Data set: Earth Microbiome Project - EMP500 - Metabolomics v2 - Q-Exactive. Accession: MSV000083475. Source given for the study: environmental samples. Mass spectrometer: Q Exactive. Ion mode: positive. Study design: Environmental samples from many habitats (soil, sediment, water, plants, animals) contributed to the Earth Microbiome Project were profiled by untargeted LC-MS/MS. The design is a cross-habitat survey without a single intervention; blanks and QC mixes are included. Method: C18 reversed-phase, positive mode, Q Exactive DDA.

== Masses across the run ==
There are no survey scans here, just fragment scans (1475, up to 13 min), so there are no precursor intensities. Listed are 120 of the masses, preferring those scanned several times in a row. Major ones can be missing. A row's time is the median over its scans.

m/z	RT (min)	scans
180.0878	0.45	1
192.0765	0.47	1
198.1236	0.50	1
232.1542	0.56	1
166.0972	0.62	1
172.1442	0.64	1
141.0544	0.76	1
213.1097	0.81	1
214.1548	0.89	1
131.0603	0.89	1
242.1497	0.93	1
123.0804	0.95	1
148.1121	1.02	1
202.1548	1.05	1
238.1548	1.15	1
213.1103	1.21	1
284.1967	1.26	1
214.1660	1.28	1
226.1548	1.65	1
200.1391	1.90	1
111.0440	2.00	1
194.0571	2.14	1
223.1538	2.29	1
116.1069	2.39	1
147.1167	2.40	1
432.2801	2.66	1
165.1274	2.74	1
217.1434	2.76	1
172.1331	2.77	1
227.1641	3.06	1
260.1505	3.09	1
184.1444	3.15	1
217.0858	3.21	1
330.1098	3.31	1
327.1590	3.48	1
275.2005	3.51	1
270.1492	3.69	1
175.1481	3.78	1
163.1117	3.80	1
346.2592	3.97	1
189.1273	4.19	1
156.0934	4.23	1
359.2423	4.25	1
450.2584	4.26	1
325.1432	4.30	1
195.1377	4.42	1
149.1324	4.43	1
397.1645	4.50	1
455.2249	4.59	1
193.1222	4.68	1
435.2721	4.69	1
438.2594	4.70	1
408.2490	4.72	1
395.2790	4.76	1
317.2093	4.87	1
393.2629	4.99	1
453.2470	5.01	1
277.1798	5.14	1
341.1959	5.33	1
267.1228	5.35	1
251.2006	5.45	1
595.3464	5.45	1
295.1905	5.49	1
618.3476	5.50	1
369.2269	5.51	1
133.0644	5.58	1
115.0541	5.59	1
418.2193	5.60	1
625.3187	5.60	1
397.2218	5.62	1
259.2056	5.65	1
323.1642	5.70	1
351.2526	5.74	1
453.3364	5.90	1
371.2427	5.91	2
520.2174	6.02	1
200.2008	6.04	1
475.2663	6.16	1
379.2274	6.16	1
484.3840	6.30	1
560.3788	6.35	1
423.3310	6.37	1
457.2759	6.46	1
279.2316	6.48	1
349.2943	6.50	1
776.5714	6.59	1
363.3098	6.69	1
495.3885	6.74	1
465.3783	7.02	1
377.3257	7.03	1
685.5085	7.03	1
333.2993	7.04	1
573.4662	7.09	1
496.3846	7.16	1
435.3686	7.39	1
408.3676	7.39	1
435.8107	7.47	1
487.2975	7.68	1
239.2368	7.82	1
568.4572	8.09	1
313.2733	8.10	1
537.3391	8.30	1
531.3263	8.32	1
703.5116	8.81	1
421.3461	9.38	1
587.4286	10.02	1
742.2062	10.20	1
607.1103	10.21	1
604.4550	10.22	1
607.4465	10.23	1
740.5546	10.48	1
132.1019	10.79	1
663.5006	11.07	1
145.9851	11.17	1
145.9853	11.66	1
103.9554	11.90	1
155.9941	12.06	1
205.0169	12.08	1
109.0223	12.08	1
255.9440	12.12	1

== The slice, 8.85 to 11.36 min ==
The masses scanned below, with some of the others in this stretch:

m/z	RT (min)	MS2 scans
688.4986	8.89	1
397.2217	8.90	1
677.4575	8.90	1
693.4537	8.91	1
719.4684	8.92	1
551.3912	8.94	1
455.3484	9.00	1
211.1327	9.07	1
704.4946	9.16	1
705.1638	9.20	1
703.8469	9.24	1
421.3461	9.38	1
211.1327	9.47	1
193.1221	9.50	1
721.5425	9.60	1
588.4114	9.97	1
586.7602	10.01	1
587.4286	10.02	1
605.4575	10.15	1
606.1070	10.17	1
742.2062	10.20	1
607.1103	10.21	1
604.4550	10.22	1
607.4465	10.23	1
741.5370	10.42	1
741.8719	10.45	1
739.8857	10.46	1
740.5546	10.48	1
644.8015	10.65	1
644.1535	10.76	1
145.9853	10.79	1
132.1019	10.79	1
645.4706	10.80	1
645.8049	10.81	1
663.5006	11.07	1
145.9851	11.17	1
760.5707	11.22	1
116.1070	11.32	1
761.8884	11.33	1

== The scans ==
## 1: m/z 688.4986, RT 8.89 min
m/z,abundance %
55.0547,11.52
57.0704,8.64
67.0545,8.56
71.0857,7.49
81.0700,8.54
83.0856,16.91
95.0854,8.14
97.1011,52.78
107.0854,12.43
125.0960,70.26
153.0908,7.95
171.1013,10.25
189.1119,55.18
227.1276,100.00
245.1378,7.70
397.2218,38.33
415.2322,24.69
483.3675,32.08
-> Ion formula probably C37H70NO10+.
Peak formulas, by exact mass: 55.0547: C4H7+; 57.0704: C4H9+; 67.0545: C5H7+; 71.0857: C5H11+; 81.0700: C6H9+; 83.0856: C6H11+; 95.0854: C7H11+; 97.1011: C7H13+; 107.0854: C8H11+; 125.0960: C8H13O+; 153.0908: C9H13O2+; 171.1013: C9H15O3+; 189.1119: C9H17O4+; 227.1276: C12H19O4+; 245.1378: C12H21O5+; 415.2322: C21H35O8+; 483.3675: C28H51O6+

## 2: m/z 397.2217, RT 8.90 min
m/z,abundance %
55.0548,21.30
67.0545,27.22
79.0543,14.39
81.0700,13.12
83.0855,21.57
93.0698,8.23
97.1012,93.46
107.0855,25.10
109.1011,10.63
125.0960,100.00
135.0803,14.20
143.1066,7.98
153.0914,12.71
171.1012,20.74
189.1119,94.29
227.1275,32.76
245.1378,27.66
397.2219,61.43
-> The ion is C21H33O7+. Another ion of the same compound would help confirm this.
Peak formulas, by exact mass: 55.0548: C4H7+; 67.0545: C5H7+; 79.0543: C6H7+; 81.0700: C6H9+; 83.0855: C6H11+; 93.0698: C7H9+; 97.1012: C7H13+; 107.0855: C8H11+; 109.1011: C8H13+; 125.0960: C8H13O+; 135.0803: C9H11O+; 143.1066: C8H15O2+; 153.0914: C9H13O2+; 171.1012: C9H15O3+; 189.1119: C9H17O4+; 227.1275: C12H19O4+; 245.1378: C12H21O5+; 397.2219: precursor

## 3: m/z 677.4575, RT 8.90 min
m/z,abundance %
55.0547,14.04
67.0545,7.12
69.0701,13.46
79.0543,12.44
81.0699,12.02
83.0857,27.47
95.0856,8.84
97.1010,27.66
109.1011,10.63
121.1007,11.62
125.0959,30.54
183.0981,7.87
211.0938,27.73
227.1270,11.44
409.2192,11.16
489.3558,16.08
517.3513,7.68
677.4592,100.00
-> Small ions: 125.0959 C8H13O+, 121.1007 C9H13+, 109.1011 C8H13+, 97.1010 C7H13+, 95.0856 C7H11+, 83.0857 C6H11+, 81.0699 C6H9+, 79.0543 C6H7+, 69.0701 C5H9+, 67.0545 C5H7+, 55.0547 C4H7+. Ranked ion formulas (unconfirmed): C37H66NaO9+, score 0.09. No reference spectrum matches.

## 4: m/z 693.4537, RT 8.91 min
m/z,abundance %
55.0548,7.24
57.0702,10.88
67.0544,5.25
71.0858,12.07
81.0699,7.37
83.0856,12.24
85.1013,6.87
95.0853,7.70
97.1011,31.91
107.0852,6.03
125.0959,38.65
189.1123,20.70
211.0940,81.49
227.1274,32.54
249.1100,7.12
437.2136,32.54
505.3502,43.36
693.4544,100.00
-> Ion formula probably C37H66NaO10+.
Peak formulas, by exact mass: 55.0548: C4H7+; 57.0702: C4H9+; 67.0544: C5H7+; 71.0858: C5H11+; 81.0699: C6H9+; 83.0856: C6H11+; 85.1013: C6H13+; 95.0853: C7H11+; 97.1011: C7H13+; 107.0852: C8H11+; 125.0959: C8H13O+; 189.1123: C9H17O4+; 211.0940: C9H16NaO4+; 227.1274: C12H19O4+; 249.1100: C12H18NaO4+; 437.2136: C21H34NaO8+; 505.3502: C28H50NaO6+; 693.4544: precursor

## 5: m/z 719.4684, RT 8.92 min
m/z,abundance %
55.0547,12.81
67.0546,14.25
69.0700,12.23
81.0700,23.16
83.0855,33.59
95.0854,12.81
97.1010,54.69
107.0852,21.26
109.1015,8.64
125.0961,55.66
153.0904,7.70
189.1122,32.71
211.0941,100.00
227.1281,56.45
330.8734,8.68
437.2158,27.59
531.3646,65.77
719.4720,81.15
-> Ion formula probably C39H68NaO10+.
Peak formulas, by exact mass: 55.0547: C4H7+; 67.0546: C5H7+; 69.0700: C5H9+; 81.0700: C6H9+; 83.0855: C6H11+; 95.0854: C7H11+; 97.1010: C7H13+; 107.0852: C8H11+; 109.1015: C8H13+; 125.0961: C8H13O+; 153.0904: C9H13O2+; 189.1122: C9H17O4+; 211.0941: C9H16NaO4+; 227.1281: C12H19O4+; 531.3646: C30H52NaO6+; 719.4720: precursor

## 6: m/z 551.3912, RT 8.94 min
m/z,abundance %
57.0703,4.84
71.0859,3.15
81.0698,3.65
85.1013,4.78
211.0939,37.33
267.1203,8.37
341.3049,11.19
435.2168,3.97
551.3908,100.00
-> Ion formula probably C30H56NaO7+.
Peak formulas, by exact mass: 57.0703: C4H9+; 71.0859: C5H11+; 81.0698: C6H9+; 85.1013: C6H13+; 211.0939: C9H16NaO4+; 267.1203: C12H20NaO5+; 341.3049: C21H41O3+; 551.3908: precursor

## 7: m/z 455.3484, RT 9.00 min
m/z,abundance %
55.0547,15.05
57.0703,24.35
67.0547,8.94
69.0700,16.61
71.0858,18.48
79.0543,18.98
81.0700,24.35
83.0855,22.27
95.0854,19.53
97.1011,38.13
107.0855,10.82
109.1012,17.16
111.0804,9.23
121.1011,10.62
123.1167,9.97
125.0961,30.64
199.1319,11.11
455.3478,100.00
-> Small ions: 125.0961 C8H13O+, 123.1167 C9H15+, 121.1011 C9H13+, 111.0804 C7H11O+, 109.1012 C8H13+, 107.0855 C8H11+, 97.1011 C7H13+, 95.0854 C7H11+, 83.0855 C6H11+, 81.0700 C6H9+, 79.0543 C6H7+, 71.0858 C5H11+, 69.0700 C5H9+, 57.0703 C4H9+. Ranked ion formulas (unconfirmed): C25H47N2O5+, score 0.30. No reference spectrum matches.

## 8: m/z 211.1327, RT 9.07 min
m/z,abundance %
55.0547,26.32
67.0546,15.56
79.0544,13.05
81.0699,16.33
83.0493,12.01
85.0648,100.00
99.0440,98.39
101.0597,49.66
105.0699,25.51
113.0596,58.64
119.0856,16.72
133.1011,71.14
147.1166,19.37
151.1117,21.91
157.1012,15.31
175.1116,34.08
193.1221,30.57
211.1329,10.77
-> The ion is C12H19O3+.
Peak formulas, by exact mass: 55.0547: C4H7+; 67.0546: C5H7+; 79.0544: C6H7+; 81.0699: C6H9+; 83.0493: C5H7O+; 85.0648: C5H9O+; 99.0440: C5H7O2+; 101.0597: C5H9O2+; 105.0699: C8H9+; 113.0596: C6H9O2+ (loss of C6H10O); 119.0856: C9H11+ (loss of C3H8O3); 133.1011: C10H13+ (loss of C2H6O3); 147.1166: C11H15+ (loss of CH2O2 + H2O); 151.1117: C10H15O+ (loss of C2H4O2); 157.1012: C12H13+ (loss of 3 H2O); 175.1116: C12H15O+ (loss of 2 H2O); 193.1221: C12H17O2+ (loss of H2O); 211.1329: precursor

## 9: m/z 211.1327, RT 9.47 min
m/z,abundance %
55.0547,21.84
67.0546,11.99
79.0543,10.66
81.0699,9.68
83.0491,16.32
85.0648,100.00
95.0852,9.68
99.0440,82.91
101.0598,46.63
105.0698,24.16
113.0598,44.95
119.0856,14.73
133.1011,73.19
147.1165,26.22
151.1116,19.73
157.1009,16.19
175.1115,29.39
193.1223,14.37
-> The ion is C12H19O3+.
Peak formulas, by exact mass: 55.0547: C4H7+; 67.0546: C5H7+; 79.0543: C6H7+; 81.0699: C6H9+; 83.0491: C5H7O+; 85.0648: C5H9O+; 95.0852: C7H11+; 99.0440: C5H7O2+; 101.0598: C5H9O2+; 105.0698: C8H9+; 113.0598: C6H9O2+ (loss of C6H10O); 119.0856: C9H11+ (loss of C3H8O3); 133.1011: C10H13+ (loss of C2H6O3); 147.1165: C11H15+ (loss of CH2O2 + H2O); 151.1116: C10H15O+ (loss of C2H4O2); 157.1009: C12H13+ (loss of 3 H2O); 175.1115: C12H15O+ (loss of 2 H2O); 193.1223: C12H17O2+ (loss of H2O)

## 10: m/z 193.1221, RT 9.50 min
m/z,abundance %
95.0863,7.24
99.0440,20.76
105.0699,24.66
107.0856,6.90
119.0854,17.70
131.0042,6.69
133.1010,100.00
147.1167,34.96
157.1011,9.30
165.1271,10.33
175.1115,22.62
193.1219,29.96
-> The ion is C12H17O2+.
Peak formulas, by exact mass: 95.0863: C7H11+ (loss of C5H6O2); 99.0440: C5H7O2+ (loss of C7H10); 105.0699: C8H9+ (loss of C4H8O2); 107.0856: C8H11+ (loss of C4H6O2); 119.0854: C9H11+ (loss of C3H6O2); 133.1010: C10H13+ (loss of C2H4O2); 147.1167: C11H15+ (loss of CH2O2); 157.1011: C12H13+ (loss of 2 H2O); 165.1271: C11H17O+ (loss of CO); 175.1115: C12H15O+ (loss of H2O); 193.1219: precursor

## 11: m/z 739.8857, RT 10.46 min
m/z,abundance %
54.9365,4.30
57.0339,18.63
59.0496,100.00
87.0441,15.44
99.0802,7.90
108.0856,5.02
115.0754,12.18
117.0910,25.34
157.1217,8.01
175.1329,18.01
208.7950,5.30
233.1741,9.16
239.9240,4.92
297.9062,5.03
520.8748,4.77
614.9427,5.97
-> Small ions: 157.1217 C9H17O2+, 117.0910 C6H13O2+, 115.0754 C6H11O2+, 99.0802 C6H11O+, 87.0441 C4H7O2+, 59.0496 C3H7O+, 57.0339 C3H5O+. No formula scored well. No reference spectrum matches.

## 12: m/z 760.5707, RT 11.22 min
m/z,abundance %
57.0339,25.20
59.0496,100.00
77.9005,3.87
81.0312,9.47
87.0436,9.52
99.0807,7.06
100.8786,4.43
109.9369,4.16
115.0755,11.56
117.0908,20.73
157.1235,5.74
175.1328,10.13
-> Small ions: 117.0908 C6H13O2+, 115.0755 C6H11O2+, 99.0807 C6H11O+, 87.0436 C4H7O2+, 59.0496 C3H7O+, 57.0339 C3H5O+. No formula scored well. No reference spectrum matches.

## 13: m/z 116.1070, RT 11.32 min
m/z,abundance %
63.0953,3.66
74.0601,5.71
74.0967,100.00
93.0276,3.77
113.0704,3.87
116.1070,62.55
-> The ion is C6H14NO+.
Peak formulas, by exact mass: 74.0601: C3H8NO+ (loss of C3H6); 74.0967: C4H12N+ (loss of C2H2O); 116.1070: precursor

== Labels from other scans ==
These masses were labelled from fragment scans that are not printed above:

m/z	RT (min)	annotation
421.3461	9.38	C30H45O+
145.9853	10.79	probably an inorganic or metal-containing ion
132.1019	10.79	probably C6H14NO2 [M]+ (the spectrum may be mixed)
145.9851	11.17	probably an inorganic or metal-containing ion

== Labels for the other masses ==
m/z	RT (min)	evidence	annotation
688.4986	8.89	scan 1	tentatively C37H70NO10+
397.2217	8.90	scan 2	probably C21H33O7+
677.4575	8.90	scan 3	unknown
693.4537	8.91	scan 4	tentatively C37H66NaO10+
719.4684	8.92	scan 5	tentatively C39H68NaO10+
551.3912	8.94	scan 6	tentatively C30H56NaO7+
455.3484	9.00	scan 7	unknown
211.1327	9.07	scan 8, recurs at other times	C12H19O3+ (perhaps background, or a peak's tail)
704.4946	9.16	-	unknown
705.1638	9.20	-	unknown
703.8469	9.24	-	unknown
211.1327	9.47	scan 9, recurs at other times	C12H19O3+ (perhaps background, or a peak's tail)
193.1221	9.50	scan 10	C12H17O2+
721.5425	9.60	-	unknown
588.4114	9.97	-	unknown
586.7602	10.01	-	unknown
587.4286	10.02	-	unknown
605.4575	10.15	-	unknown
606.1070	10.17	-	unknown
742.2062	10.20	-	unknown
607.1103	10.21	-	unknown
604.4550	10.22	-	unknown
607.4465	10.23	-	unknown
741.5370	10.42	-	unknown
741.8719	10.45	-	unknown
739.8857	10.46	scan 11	unknown
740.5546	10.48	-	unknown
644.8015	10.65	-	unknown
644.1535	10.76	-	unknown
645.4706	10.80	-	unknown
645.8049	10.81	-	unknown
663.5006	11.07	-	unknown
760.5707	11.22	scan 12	unknown
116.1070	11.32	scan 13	C6H14NO+
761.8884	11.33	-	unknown